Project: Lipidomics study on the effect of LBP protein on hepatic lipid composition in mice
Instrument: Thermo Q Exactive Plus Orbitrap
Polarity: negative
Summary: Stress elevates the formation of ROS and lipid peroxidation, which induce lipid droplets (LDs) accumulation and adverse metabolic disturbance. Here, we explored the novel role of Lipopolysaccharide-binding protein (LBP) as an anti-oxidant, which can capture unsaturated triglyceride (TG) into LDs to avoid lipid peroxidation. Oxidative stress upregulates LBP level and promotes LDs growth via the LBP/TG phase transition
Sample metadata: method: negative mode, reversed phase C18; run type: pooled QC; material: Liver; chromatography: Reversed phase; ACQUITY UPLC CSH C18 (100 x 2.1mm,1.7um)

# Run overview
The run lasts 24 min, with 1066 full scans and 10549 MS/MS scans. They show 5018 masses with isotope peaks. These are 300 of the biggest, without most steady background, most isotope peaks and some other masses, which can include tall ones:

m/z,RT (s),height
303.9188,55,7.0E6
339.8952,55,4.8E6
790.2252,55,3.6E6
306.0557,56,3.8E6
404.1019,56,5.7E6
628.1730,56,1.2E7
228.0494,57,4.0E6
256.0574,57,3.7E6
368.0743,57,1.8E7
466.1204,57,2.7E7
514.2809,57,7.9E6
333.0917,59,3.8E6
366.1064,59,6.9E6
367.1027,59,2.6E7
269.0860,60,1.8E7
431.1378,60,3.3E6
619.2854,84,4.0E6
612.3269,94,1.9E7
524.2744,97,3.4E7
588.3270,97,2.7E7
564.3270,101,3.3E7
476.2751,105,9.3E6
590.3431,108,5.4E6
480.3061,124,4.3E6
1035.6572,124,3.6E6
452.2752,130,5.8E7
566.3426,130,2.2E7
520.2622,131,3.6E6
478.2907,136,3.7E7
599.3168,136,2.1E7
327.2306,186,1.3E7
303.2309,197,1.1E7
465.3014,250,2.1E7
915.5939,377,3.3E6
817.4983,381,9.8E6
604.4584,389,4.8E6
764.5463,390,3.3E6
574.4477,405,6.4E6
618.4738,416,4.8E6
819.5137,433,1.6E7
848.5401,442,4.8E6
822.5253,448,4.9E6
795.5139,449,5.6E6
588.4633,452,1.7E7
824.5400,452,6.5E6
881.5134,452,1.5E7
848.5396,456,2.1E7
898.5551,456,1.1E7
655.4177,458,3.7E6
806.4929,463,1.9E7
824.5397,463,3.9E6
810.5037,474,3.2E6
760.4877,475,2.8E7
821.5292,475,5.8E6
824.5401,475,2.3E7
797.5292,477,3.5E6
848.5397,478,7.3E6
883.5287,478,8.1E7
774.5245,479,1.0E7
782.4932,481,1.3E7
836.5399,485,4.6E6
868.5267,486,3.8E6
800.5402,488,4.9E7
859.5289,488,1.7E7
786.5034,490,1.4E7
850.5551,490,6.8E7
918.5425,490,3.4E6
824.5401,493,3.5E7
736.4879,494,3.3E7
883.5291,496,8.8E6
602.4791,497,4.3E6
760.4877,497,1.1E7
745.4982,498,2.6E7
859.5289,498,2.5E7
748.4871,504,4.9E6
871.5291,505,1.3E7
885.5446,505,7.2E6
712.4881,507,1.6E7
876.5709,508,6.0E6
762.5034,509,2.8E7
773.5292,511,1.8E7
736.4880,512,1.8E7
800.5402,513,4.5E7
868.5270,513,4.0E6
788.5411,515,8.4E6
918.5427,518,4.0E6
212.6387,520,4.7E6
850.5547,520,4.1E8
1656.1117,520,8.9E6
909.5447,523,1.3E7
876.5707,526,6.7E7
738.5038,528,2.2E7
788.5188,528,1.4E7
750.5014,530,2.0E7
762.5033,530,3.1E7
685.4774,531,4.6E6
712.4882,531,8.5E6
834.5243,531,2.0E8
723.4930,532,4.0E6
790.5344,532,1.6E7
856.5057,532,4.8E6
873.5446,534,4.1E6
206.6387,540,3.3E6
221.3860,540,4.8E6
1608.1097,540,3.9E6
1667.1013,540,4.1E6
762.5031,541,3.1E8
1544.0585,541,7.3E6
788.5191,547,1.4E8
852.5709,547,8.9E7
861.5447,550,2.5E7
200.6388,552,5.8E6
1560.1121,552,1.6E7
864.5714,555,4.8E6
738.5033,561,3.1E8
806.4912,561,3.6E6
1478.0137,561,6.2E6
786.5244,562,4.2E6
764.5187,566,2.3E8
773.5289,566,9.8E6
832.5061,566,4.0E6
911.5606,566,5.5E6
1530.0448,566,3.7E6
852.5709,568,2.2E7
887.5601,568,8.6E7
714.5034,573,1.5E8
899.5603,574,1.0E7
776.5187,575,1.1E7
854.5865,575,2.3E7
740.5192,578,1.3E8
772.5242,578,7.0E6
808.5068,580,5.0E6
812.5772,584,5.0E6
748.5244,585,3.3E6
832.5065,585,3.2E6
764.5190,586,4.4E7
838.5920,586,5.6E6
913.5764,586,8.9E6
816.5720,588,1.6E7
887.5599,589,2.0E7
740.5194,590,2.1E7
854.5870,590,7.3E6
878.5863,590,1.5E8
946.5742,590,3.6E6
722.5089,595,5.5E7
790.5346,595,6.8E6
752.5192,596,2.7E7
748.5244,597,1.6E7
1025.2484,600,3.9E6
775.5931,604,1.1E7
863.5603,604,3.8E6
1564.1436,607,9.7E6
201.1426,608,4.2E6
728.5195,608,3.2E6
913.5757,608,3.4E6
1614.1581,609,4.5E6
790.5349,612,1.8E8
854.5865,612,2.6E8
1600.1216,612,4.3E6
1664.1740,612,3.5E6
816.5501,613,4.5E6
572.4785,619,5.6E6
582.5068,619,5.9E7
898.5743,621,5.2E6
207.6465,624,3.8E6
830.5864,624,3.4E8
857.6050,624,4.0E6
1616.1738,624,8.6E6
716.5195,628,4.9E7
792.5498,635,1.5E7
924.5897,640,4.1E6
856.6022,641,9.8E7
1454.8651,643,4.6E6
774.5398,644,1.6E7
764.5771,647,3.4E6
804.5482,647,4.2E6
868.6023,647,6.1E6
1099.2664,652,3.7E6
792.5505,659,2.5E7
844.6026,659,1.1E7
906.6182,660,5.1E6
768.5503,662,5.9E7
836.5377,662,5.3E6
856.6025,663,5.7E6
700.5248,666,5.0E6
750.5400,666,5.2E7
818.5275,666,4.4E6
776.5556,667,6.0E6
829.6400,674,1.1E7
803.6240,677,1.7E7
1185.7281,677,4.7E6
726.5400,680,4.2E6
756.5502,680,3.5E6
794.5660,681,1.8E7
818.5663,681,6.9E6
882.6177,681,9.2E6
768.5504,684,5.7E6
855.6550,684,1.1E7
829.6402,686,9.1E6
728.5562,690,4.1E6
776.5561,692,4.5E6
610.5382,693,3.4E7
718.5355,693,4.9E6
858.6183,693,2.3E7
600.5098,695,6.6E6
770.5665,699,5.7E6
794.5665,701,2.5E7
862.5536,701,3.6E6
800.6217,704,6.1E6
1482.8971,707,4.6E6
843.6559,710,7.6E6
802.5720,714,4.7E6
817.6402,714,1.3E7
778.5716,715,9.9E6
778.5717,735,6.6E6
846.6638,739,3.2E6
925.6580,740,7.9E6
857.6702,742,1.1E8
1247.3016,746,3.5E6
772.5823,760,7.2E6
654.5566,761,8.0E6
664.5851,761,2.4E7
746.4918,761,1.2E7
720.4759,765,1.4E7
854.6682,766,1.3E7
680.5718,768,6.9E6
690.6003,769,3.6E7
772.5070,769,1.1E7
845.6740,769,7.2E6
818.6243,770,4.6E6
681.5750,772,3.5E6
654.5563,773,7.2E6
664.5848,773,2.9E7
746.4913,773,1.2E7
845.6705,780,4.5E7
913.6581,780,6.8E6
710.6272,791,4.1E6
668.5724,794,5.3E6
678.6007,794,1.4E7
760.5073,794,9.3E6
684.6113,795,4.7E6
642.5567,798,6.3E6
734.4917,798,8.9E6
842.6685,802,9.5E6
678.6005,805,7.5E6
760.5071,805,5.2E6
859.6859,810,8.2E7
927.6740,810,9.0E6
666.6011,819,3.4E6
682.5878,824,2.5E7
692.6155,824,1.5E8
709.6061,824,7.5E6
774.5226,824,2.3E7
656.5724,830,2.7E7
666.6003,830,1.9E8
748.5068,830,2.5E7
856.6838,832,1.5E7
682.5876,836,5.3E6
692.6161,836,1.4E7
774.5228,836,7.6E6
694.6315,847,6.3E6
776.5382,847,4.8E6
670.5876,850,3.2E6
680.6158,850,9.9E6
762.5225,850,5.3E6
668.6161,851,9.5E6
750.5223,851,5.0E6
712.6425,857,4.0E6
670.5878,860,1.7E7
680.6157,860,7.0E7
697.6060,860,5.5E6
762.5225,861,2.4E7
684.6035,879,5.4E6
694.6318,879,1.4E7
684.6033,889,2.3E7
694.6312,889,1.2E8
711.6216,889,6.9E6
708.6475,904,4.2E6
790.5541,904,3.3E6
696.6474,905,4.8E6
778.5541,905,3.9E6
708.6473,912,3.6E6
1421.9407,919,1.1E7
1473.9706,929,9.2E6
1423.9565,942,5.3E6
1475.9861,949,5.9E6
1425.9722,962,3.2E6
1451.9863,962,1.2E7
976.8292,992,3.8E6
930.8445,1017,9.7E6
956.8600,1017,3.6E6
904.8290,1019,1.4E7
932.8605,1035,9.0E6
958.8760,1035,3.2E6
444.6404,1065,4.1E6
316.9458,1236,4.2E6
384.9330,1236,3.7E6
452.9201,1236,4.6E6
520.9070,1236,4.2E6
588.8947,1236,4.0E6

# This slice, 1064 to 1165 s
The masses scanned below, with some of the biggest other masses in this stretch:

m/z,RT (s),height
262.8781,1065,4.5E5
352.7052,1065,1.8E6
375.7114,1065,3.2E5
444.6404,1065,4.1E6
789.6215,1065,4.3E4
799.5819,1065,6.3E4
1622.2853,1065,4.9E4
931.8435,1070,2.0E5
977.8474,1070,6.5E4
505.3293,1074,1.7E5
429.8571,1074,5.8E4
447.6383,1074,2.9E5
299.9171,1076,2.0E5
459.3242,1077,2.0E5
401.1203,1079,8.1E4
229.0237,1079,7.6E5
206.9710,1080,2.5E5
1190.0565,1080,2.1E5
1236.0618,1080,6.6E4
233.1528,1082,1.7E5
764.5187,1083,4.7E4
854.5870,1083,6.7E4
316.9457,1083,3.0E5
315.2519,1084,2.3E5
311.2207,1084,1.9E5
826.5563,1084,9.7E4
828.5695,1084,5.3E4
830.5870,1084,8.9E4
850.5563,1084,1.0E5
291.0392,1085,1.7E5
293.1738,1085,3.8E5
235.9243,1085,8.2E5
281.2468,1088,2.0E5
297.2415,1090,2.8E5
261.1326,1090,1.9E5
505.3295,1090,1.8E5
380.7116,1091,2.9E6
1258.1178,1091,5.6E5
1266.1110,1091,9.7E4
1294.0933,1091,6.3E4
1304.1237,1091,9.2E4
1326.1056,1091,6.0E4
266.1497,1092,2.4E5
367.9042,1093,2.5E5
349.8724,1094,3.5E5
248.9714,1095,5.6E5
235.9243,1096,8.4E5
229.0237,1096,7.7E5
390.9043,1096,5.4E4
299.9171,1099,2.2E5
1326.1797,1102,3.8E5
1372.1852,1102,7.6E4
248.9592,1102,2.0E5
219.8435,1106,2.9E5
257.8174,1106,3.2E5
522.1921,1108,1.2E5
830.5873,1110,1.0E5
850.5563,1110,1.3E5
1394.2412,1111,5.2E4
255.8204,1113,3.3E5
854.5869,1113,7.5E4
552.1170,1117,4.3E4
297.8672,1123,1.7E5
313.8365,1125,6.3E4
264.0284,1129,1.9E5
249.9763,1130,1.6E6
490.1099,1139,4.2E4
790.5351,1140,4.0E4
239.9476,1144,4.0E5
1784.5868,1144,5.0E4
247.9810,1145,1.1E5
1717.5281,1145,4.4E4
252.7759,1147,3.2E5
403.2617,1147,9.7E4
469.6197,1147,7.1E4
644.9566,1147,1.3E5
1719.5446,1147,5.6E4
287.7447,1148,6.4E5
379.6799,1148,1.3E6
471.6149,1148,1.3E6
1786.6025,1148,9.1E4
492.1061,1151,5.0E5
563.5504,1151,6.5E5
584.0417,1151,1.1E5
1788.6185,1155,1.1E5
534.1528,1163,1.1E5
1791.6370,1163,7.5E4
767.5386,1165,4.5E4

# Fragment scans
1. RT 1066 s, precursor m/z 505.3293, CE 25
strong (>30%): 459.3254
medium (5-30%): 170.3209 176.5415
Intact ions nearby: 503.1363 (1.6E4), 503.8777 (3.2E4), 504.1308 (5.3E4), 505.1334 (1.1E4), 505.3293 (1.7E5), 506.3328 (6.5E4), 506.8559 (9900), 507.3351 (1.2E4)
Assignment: Tentative composition C33H45O4-. This scan alone may not settle the call.

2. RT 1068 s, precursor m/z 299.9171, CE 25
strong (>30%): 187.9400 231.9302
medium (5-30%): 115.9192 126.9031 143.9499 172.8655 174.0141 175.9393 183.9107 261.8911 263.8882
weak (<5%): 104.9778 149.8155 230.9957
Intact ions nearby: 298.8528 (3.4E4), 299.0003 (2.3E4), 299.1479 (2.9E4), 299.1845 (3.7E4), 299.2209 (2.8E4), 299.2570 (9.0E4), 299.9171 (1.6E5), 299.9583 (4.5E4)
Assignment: Likely inorganic or metal-containing ion.

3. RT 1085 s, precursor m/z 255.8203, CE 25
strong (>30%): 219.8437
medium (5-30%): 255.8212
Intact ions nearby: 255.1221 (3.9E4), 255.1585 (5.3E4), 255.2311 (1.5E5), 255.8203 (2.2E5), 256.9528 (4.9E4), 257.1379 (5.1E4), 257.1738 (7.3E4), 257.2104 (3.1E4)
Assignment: Likely inorganic or metal-containing ion. This scan alone may not settle the call.

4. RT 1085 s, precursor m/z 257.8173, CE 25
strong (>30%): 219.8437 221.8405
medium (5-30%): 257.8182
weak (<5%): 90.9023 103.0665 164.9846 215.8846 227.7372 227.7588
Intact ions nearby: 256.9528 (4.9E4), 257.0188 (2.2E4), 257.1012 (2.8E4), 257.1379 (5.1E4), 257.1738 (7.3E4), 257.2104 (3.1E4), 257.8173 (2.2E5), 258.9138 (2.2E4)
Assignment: Likely inorganic or metal-containing ion.

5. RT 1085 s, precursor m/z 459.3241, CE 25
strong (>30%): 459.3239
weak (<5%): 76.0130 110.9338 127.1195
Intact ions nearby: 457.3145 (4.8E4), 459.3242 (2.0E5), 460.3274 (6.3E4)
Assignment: Tentative composition C32H43O2-. Another ion of the same compound would help confirm this.

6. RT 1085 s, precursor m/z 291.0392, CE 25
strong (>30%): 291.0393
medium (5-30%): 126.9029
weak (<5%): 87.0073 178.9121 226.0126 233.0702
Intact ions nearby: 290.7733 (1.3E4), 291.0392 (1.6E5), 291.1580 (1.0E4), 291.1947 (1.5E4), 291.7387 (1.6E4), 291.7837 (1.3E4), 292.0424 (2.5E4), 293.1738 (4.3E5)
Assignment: Likely inorganic or metal-containing ion. This scan alone may not settle the call.

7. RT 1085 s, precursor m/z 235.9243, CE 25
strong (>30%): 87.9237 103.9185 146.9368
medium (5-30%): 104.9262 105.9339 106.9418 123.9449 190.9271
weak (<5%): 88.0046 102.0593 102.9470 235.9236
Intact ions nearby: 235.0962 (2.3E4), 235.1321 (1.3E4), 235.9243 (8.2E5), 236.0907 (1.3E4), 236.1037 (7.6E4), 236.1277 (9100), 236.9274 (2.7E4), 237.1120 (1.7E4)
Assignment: Likely inorganic or metal-containing ion.

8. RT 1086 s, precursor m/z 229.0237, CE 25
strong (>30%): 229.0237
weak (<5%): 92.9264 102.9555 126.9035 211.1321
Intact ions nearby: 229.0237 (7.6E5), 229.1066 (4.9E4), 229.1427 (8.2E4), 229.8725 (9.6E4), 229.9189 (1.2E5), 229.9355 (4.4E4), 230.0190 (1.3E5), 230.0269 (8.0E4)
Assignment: Likely inorganic or metal-containing ion.

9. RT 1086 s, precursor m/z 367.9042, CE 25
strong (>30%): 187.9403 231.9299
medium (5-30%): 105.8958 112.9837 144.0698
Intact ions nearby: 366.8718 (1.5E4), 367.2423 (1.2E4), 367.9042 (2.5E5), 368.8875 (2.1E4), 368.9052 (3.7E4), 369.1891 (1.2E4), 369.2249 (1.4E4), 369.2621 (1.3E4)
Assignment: Likely inorganic or metal-containing ion.

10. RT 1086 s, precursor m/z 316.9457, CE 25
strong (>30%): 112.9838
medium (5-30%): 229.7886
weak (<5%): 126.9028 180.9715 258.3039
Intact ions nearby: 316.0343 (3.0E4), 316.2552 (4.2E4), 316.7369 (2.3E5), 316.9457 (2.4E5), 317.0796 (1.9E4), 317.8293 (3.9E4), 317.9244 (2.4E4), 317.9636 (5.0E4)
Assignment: Likely salt cluster ion: C5HO6F6Na2-. The spectrum may be mixed.

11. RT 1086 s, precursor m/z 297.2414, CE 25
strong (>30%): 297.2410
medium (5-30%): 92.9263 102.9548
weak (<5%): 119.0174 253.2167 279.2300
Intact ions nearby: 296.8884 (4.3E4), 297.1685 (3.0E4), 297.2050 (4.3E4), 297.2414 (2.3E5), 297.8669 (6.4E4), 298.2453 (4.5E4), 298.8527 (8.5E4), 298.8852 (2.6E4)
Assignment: The ion is C18H33O3-.

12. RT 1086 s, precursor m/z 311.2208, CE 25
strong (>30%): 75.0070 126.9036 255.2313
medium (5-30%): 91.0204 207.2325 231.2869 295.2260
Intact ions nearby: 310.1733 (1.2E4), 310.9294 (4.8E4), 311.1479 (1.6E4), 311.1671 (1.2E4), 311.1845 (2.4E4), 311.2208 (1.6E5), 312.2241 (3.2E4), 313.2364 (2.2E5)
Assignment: Tentative composition C18H31O4-. Some main peaks are unassigned, so the spectrum may be mixed.

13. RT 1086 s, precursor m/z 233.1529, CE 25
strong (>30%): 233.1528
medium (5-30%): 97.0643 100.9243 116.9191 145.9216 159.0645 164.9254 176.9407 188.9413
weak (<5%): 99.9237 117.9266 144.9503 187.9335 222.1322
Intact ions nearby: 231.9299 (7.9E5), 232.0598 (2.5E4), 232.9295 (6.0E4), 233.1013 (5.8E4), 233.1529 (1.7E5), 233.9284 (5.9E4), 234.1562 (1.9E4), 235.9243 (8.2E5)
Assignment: Likely inorganic or metal-containing ion. This scan alone may not settle the call.

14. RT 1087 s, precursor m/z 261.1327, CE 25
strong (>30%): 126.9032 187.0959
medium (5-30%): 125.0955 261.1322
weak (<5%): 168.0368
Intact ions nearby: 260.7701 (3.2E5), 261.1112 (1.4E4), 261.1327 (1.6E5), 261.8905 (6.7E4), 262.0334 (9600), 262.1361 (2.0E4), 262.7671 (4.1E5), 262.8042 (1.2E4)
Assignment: Tentative composition C12H21O6-. This spectrum alone may not be enough to confirm it. The spectrum may be mixed.

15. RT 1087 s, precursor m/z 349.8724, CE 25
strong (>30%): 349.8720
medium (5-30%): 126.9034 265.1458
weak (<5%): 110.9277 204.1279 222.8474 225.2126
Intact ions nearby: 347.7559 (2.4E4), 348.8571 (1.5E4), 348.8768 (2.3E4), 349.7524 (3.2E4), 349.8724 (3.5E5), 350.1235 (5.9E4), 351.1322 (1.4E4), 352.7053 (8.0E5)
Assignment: Likely inorganic or metal-containing ion.

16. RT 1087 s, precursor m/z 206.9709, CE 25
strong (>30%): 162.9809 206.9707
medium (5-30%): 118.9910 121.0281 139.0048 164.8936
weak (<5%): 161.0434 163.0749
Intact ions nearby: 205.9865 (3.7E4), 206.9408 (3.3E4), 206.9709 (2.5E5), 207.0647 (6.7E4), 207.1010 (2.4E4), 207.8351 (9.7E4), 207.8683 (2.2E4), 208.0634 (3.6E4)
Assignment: Likely inorganic or metal-containing ion. This scan alone may not settle the call.

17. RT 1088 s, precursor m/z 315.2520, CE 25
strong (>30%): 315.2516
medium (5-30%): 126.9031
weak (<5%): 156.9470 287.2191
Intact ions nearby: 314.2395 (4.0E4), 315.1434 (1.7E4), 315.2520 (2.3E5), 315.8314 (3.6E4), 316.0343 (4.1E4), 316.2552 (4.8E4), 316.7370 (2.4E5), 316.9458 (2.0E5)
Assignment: Tentative composition C18H35O4-. This scan alone may not settle the call.

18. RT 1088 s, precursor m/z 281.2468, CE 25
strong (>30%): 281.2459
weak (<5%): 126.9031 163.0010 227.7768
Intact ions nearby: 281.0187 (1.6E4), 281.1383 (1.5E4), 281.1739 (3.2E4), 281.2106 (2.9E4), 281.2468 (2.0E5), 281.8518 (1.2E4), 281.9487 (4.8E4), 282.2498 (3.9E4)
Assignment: The ion is C18H33O2-.

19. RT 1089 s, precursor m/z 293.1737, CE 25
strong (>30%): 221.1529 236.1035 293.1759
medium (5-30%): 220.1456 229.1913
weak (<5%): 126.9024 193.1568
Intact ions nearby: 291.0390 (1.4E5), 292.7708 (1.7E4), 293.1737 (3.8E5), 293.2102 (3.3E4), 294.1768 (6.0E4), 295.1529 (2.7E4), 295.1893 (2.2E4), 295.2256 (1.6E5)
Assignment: Ranked ion formulas (unconfirmed): C17H25O4-, score 0.79. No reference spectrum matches.

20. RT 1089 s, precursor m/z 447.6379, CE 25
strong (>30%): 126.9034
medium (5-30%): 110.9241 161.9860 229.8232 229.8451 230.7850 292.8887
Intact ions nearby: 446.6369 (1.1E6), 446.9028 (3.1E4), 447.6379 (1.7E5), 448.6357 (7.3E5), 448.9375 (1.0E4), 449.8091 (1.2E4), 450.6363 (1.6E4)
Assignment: Likely inorganic or metal-containing ion.

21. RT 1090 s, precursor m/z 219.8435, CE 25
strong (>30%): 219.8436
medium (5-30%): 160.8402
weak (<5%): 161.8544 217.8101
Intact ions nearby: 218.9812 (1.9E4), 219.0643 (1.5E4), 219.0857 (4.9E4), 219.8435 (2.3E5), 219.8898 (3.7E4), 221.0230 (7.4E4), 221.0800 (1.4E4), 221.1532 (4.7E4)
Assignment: Likely inorganic or metal-containing ion. This scan alone may not settle the call.

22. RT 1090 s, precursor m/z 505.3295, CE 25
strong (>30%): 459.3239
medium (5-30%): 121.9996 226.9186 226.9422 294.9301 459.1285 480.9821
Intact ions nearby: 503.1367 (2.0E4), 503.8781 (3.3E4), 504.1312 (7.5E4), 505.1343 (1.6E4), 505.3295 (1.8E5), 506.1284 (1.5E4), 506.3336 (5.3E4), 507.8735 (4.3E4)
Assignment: Tentative composition C33H45O4-.
Peak assignments: 459.3239 C32H43O2- (loss of CH2O2)

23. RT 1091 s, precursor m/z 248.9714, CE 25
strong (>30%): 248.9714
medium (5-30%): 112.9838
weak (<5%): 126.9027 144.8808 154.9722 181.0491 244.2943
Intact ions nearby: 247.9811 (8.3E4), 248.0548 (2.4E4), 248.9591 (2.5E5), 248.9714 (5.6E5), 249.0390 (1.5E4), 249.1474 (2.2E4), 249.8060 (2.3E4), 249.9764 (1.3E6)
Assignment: Likely inorganic or metal-containing ion.

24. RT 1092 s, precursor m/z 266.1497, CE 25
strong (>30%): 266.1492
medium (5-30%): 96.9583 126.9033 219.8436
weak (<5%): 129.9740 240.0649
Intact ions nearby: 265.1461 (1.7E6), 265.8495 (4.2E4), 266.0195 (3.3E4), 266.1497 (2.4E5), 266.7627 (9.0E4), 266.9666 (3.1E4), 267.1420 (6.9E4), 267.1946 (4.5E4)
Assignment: Likely inorganic or metal-containing ion.

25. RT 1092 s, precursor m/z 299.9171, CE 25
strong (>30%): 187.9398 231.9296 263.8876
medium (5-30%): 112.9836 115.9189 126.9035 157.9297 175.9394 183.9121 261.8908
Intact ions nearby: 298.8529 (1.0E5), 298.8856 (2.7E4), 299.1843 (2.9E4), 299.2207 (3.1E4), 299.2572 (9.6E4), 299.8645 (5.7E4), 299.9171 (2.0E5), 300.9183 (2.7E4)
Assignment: Likely inorganic or metal-containing ion.

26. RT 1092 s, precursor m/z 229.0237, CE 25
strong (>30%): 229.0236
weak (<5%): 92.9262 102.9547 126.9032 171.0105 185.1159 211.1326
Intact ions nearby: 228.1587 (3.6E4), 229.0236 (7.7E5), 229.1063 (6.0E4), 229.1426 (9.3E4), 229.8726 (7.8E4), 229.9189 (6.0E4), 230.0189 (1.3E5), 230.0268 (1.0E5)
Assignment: Likely inorganic or metal-containing ion.

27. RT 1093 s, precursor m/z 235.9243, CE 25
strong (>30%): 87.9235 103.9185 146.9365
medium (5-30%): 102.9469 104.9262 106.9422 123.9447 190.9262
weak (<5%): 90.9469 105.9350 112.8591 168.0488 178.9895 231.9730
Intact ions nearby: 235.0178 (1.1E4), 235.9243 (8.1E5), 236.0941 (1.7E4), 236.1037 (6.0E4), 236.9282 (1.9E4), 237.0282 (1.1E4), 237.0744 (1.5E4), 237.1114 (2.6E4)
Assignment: Likely inorganic or metal-containing ion.

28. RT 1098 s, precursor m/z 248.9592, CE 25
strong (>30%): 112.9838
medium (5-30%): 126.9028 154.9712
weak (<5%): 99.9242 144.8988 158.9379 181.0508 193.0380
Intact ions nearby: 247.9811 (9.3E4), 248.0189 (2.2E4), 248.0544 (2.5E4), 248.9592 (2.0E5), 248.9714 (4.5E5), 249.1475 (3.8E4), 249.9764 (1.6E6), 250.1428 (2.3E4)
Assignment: Likely inorganic or metal-containing ion. The spectrum may be mixed.

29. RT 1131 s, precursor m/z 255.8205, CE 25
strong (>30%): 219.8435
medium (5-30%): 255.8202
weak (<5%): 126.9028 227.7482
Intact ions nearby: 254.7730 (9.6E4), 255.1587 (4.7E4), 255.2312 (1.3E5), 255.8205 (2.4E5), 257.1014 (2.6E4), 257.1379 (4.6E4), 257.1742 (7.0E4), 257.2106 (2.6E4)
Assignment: Likely inorganic or metal-containing ion. This scan alone may not settle the call.

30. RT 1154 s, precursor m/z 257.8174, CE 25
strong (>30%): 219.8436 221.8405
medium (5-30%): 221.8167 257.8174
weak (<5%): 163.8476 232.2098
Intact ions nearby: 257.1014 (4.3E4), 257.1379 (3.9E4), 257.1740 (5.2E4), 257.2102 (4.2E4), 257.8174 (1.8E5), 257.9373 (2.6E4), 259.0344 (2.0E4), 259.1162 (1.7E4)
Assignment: Likely inorganic or metal-containing ion. This scan alone may not settle the call.

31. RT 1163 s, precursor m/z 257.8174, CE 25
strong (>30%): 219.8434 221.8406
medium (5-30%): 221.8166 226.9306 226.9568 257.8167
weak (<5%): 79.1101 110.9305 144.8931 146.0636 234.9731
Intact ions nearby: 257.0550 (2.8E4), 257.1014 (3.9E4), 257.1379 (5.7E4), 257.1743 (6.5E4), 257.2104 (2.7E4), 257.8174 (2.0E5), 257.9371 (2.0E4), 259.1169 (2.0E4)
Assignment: Likely inorganic or metal-containing ion. This scan alone may not settle the call.

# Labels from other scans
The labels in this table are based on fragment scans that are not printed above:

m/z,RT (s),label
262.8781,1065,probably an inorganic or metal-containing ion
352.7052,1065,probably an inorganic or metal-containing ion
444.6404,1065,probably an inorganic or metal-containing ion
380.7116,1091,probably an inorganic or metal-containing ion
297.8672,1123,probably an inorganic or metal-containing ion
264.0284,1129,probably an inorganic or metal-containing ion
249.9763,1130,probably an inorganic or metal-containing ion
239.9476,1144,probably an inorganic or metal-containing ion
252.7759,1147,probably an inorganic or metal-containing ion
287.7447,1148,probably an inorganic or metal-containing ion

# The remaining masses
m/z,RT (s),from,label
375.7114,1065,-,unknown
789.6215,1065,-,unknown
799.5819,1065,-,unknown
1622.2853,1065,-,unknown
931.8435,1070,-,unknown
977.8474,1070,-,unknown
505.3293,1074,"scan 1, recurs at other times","tentatively C33H45O4- (perhaps background, or a peak's tail)"
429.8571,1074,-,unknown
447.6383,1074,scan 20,probably an inorganic or metal-containing ion
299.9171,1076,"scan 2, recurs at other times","probably an inorganic or metal-containing ion (perhaps background, or a peak's tail)"
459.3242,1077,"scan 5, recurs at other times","tentatively C32H43O2- (perhaps background, or a peak's tail)"
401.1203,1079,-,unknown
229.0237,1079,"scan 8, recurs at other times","probably an inorganic or metal-containing ion (perhaps background, or a peak's tail)"
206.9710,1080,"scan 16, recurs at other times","probably an inorganic or metal-containing ion (perhaps background, or a peak's tail)"
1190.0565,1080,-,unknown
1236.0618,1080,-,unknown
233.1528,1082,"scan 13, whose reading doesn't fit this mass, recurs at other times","unknown (perhaps background, or a peak's tail)"
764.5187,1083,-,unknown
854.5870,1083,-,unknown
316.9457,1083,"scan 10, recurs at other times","probably a salt cluster ion (perhaps background, or a peak's tail)"
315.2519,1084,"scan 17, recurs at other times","tentatively C18H35O4- (perhaps background, or a peak's tail)"
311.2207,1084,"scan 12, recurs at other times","tentatively C18H31O4- (the spectrum may be mixed) (perhaps background, or a peak's tail)"
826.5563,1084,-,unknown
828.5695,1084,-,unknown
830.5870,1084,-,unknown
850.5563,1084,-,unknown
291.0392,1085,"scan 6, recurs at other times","probably an inorganic or metal-containing ion (perhaps background, or a peak's tail)"
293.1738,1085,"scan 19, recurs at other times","unknown (perhaps background, or a peak's tail)"
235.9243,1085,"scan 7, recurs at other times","probably an inorganic or metal-containing ion (perhaps background, or a peak's tail)"
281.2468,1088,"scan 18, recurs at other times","probably C18H33O2- (perhaps background, or a peak's tail)"
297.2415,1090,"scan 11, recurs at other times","probably C18H33O3- (perhaps background, or a peak's tail)"
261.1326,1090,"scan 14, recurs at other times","tentatively C12H21O6- (the spectrum may be mixed) (perhaps background, or a peak's tail)"
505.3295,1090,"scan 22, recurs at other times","tentatively C33H45O4- (perhaps background, or a peak's tail)"
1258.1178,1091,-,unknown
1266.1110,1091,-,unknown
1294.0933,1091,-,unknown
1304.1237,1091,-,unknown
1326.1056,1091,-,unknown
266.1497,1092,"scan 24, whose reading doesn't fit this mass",unknown
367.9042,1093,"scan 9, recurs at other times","probably an inorganic or metal-containing ion (perhaps background, or a peak's tail)"
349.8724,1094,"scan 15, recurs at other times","probably an inorganic or metal-containing ion (perhaps background, or a peak's tail)"
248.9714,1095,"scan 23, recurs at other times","probably an inorganic or metal-containing ion (perhaps background, or a peak's tail)"
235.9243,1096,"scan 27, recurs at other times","probably an inorganic or metal-containing ion (perhaps background, or a peak's tail)"
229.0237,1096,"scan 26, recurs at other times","probably an inorganic or metal-containing ion (perhaps background, or a peak's tail)"
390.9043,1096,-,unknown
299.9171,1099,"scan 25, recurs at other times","probably an inorganic or metal-containing ion (perhaps background, or a peak's tail)"
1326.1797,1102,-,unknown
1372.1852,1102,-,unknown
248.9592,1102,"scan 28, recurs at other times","probably an inorganic or metal-containing ion (perhaps background, or a peak's tail)"
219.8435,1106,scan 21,probably an inorganic or metal-containing ion
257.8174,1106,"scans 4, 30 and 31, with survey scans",probably an isotope peak of 255.8204
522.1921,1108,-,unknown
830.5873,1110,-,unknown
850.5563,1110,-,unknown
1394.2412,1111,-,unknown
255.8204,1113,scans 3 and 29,probably an inorganic or metal-containing ion
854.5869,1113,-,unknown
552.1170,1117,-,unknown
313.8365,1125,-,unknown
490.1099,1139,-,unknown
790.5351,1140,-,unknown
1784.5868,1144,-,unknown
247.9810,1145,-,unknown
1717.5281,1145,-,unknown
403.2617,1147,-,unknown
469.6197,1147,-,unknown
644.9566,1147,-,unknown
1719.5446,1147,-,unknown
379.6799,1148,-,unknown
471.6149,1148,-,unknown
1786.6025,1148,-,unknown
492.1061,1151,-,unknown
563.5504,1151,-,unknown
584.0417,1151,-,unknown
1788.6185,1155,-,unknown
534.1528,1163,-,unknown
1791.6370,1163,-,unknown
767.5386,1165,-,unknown